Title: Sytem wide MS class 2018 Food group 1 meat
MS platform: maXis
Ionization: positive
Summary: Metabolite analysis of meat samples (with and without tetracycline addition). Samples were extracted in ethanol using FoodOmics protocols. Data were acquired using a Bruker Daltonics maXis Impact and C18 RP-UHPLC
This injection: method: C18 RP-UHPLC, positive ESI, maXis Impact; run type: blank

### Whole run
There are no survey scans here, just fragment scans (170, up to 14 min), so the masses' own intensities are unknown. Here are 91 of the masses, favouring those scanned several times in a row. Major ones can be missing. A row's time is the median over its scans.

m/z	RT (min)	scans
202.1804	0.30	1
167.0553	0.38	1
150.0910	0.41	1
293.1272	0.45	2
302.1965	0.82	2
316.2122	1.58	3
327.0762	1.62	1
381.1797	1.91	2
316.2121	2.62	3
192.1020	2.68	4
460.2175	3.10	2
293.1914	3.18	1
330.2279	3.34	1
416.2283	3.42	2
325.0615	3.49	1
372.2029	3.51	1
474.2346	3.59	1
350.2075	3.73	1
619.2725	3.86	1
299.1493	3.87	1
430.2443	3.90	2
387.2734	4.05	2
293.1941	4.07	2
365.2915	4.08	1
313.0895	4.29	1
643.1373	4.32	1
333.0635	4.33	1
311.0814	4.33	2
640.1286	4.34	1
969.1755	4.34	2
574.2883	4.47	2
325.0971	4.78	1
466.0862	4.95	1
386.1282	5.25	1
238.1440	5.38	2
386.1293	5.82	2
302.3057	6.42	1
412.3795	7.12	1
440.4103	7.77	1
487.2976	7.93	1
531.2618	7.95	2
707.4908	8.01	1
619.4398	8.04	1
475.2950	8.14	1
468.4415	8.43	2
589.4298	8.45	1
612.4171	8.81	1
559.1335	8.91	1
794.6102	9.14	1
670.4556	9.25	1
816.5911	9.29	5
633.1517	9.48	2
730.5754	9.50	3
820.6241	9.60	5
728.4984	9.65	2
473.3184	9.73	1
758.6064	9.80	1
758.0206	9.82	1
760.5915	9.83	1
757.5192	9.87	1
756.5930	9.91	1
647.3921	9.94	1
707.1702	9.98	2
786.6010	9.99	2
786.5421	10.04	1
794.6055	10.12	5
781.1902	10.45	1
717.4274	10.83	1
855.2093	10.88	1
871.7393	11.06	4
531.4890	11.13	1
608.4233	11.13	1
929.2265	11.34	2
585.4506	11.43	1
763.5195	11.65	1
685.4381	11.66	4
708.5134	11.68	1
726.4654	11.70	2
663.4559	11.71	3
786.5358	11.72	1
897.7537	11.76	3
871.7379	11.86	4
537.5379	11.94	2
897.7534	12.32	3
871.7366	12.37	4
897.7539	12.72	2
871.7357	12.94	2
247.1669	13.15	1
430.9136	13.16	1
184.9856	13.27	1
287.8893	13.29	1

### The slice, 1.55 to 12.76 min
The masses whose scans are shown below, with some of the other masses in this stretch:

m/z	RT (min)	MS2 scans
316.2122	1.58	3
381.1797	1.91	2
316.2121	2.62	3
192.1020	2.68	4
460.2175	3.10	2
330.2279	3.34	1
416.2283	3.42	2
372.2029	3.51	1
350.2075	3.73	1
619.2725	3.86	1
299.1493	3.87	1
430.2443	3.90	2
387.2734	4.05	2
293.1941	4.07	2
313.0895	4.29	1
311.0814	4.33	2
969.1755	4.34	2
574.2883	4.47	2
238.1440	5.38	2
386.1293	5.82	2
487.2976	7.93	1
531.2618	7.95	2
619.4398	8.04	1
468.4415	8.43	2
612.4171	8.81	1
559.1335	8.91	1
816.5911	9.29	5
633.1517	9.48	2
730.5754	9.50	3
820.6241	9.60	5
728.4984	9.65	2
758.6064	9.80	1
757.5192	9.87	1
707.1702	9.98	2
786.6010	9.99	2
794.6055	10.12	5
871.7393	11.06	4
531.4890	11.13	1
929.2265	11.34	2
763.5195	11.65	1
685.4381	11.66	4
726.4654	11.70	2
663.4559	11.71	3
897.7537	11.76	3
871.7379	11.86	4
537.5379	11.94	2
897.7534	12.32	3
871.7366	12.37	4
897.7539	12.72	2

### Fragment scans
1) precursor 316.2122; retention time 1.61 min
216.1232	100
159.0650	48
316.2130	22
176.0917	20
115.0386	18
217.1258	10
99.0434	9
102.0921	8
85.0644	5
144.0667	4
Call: Fragment formulas: 216.1232 C10H18NO4+, 176.0917 C7H14NO4+, 159.0650 C7H11O4+, 115.0386 C5H7O3+, 102.0921 C5H12NO+, 99.0434 C5H7O2+. [M+H]+ of C16H29NO5; best candidate, uncertain: COC(=O)CCC(=O)OCCN1C(C)(C)CC(O)CC1(C)C. Confidence 0.65.
Structure candidates for C16H29NO5 [M+H]+, most likely first: 65% COC(=O)CCC(=O)OCCN1C(C)(C)CC(O)CC1(C)C; 6% C=C(CC(=O)OC)OOCCN1C(C)(C)CC(O)CC1(C)C; 3% COC(=O)CCC(=O)OCCN1C(C)(C)CCC(O)C1(C)C; 26% other

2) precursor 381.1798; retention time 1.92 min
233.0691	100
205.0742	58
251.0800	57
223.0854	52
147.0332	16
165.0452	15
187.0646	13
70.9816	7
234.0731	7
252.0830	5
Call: Tentative formulas, best first: C14H29N4O6S+ 0.09.

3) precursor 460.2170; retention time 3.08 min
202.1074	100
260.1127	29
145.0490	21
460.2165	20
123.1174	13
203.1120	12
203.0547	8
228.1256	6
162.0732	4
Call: Fragment formulas: 260.1127 C11H18NO6+, 202.1074 C9H16NO4+, 145.0490 C6H9O4+. Best ion formula, uncertain: C21H34NO10+. Confidence 0.58.
Structure candidates for C21H33NO10 [M+H]+, most likely first: 11% CC1(C)CC(OC(=O)CCC(=O)O)CC(C)(C)N1CCOC(=O)CCC(=O)OCC(=O)O (in silico); 89% other

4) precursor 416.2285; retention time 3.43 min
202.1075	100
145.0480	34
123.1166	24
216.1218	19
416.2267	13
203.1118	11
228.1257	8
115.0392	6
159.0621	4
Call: Likely formula C20H33NO8 ([M+H]+, ion C20H34NO8+). This scan alone may not settle the call. Confidence 0.92.
Structure candidates for C20H33NO8 [M+H]+, most likely first: 16% COC(=O)CCC(=O)OCCN1C(C)(C)CC(OC(=O)CCC(=O)O)CC1(C)C (in silico); 84% other

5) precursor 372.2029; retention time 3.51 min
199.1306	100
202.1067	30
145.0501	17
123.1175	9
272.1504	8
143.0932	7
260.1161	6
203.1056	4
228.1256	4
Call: Low-mass fragments fit 123.1175 C9H15+.

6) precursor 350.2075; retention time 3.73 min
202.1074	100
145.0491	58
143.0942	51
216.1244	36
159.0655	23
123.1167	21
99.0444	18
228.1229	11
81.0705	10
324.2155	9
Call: Tentative formulas, best first: C18H28N3O4+ 0.71. Top candidate: [M+H]+ of C18H27N3O4. If C18H28N3O4+: fragments: 202.1074 C9H16NO4+, 145.0491 C6H9O4+.

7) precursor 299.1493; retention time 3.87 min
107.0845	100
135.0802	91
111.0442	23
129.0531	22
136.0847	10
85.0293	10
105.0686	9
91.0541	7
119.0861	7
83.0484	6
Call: Best ion formula, uncertain: C15H23O6+. This spectrum alone may not be enough to confirm it.

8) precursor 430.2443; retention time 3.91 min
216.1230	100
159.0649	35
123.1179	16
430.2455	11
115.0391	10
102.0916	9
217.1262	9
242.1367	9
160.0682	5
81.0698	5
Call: Fragments: 216.1230 C10H18NO4+, 159.0649 C7H11O4+, 115.0391 C5H7O3+, 102.0916 C5H12NO+, 81.0698 C6H9+. [M+H]+ of C21H35NO8, probably COC(=O)CCC(=O)OCCN1C(C)(C)CC(OC(=O)CCC(=O)OC)CC1(C)C. Confidence 0.78. Class: Carboxylic acids and derivatives.
Structure candidates for C21H35NO8 [M+H]+, most likely first: 78% COC(=O)CCC(=O)OCCN1C(C)(C)CC(OC(=O)CCC(=O)OC)CC1(C)C; 22% other

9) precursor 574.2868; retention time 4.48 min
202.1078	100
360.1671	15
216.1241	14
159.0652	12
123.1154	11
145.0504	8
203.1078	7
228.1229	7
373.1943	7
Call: Best ion formula, uncertain: C27H44NO12+. This scan alone may not settle the call. Confidence 0.76.

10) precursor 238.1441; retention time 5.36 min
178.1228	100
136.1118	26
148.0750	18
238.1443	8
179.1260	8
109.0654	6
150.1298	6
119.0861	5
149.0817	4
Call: Assigned ions: 178.1228 C11H16NO+, 148.0750 C9H10NO+, 136.1118 C9H14N+, 109.0654 C7H9O+. Likely formula C13H19NO3 ([M+H]+, ion C13H20NO3+). Confidence 0.88.

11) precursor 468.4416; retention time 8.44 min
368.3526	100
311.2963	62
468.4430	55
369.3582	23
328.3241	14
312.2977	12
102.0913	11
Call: Peaks explained: 368.3526 C23H46NO2+, 311.2963 C20H39O2+, 102.0913 C5H12NO+. [M+H]+ of C29H57NO3; a weak lead is CCCCCCCCCCCCCCCCCC(=O)OCCN1C(C)(C)CC(O)CC1(C)C or something close to it. Confidence 0.63.

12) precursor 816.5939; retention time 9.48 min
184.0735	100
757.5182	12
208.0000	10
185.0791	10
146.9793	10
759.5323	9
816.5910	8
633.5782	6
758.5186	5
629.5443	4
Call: Fragments: 759.5323 C43H77NaO7P+, 757.5182 C43H75NaO7P+. Best ion formula, uncertain: C46H84NNaO7P+. Confidence 0.85. Class: Glycerophospholipids.

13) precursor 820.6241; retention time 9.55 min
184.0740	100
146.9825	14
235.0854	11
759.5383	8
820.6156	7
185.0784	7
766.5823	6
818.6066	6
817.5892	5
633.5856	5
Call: Likely the lipid PC O-40:6 (C48H86NO7P, [M+H]+). This scan alone may not settle the call. Confidence 0.73.

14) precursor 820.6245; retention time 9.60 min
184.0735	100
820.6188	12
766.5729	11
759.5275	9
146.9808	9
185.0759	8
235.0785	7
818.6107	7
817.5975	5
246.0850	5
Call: Likely the lipid PC O-40:6 (C48H86NO7P, [M+H]+). This scan alone may not settle the call. Confidence 0.84.

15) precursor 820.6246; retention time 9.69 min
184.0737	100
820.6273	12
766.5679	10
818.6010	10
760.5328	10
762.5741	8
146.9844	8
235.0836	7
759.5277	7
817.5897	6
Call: A weak lead: PC O-40:6, C48H86NO7P, [M+H]+. This scan alone may not settle the call. Confidence 0.67.

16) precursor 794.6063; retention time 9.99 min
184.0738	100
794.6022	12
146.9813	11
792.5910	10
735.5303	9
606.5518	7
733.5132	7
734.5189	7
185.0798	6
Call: Best ion formula, uncertain: C46H85NO7P+. Another ion of the same compound would help confirm this. Confidence 0.82.

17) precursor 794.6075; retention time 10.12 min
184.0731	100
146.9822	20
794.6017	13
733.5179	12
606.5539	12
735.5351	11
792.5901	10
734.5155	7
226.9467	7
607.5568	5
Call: Likely formula C46H84NO7P ([M+H]+, ion C46H85NO7P+). Confidence 0.84. Class: Glycerophospholipids. This scan alone may not settle the call.

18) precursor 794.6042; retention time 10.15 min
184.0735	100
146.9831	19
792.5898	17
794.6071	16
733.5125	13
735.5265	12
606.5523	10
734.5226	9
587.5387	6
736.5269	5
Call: Likely formula C46H84NO7P ([M+H]+, ion C46H85NO7P+). Confidence 0.83. Class: Glycerophospholipids. This scan alone may not settle the call.

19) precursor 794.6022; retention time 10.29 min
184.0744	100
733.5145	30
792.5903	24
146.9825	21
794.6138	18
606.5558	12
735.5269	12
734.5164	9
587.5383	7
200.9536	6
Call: Likely formula C46H84NO7P ([M+H]+, ion C46H85NO7P+). This scan alone may not settle the call. Confidence 0.83.

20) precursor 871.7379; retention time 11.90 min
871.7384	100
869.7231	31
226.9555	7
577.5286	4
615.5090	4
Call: Best ion formula, uncertain: C55H99O7+.

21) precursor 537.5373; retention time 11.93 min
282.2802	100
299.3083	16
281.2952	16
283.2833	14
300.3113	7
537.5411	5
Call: Assigned ions: 282.2802 C18H36NO+, 281.2952 C18H37N2+. [M+H]+ of C34H68N2O2; a weak lead is N-[2-(hexadecanoylamino)ethyl]hexadecanamide, CCCCCCCCCCCCCCCC(=O)NCCNC(=O)CCCCCCCCCCCCCCC or something close to it. Confidence 0.68.

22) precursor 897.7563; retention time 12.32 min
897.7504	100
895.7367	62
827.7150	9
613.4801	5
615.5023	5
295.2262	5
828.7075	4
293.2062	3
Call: Ion formula C55H102NaO7+; adduct and structure open.

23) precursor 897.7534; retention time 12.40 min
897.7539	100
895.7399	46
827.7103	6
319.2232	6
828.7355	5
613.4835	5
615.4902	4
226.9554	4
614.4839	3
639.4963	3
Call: Assigned ions: 613.4835 C37H66NaO5+, 319.2232 C18H32NaO3+. Best ion formula, uncertain: C55H102NaO7+.

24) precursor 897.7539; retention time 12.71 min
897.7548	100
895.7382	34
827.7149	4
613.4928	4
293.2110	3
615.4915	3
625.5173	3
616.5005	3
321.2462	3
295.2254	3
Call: Ion formula C55H102NaO7+; adduct and structure open. This scan alone may not settle the call.

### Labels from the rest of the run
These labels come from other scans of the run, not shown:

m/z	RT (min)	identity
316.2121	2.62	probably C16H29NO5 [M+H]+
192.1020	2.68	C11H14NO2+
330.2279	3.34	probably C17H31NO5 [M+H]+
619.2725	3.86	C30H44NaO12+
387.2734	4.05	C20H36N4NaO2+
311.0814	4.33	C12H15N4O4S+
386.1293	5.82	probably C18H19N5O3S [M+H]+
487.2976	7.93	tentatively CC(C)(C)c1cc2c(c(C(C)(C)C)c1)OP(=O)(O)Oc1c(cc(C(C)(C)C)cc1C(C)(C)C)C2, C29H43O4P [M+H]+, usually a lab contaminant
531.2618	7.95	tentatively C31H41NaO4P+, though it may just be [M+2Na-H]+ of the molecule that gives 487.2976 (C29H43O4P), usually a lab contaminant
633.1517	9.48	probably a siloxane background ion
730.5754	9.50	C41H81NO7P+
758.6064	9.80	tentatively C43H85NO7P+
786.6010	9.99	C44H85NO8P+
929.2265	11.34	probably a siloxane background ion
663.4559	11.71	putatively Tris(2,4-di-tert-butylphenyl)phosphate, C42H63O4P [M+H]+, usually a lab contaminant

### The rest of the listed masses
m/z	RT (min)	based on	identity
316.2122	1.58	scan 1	tentatively COC(=O)CCC(=O)OCCN1C(C)(C)CC(O)CC1(C)C, C16H29NO5 [M+H]+, usually a lab contaminant
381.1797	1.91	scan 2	unlabelled
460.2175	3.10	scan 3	tentatively C21H34NO10+
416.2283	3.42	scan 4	probably C20H33NO8 [M+H]+
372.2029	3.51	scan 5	unlabelled
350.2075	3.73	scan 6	unlabelled
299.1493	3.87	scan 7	tentatively C15H23O6+
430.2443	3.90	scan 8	likely COC(=O)CCC(=O)OCCN1C(C)(C)CC(OC(=O)CCC(=O)OC)CC1(C)C, C21H35NO8 [M+H]+, usually a lab contaminant
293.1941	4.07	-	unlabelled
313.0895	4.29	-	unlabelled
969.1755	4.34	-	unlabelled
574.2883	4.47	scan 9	tentatively C27H44NO12+
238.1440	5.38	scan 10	probably C13H19NO3 [M+H]+
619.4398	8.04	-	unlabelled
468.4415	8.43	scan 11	tentatively CCCCCCCCCCCCCCCCCC(=O)OCCN1C(C)(C)CC(O)CC1(C)C or an isomer, C29H57NO3 [M+H]+, usually a lab contaminant
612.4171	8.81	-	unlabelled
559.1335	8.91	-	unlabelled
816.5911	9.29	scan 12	tentatively C46H84NNaO7P+
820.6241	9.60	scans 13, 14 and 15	likely PC O-40:6, C48H86NO7P [M+H]+
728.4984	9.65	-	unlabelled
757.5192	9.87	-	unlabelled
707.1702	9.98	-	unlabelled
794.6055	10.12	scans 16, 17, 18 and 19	probably C46H84NO7P [M+H]+
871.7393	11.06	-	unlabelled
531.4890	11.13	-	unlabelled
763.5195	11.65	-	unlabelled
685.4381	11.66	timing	probably [M+Na]+ of the molecule that gives 663.4559 (putatively Tris(2,4-di-tert-butylphenyl)phosphate), usually a lab contaminant
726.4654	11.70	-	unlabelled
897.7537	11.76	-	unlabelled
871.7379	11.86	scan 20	tentatively C55H99O7+
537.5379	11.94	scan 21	tentatively N-[2-(hexadecanoylamino)ethyl]hexadecanamide or an isomer, C34H68N2O2 [M+H]+, usually a lab contaminant
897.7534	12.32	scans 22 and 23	probably C55H102NaO7+
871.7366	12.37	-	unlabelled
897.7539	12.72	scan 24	probably C55H102NaO7+

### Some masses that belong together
- At 11.71 min, 2 masses probably come from one molecule, putatively Tris(2,4-di-tert-butylphenyl)phosphate (C42H63O4P), usually a lab contaminant: 663.4559 [M+H]+ and 685.4381 [M+Na]+.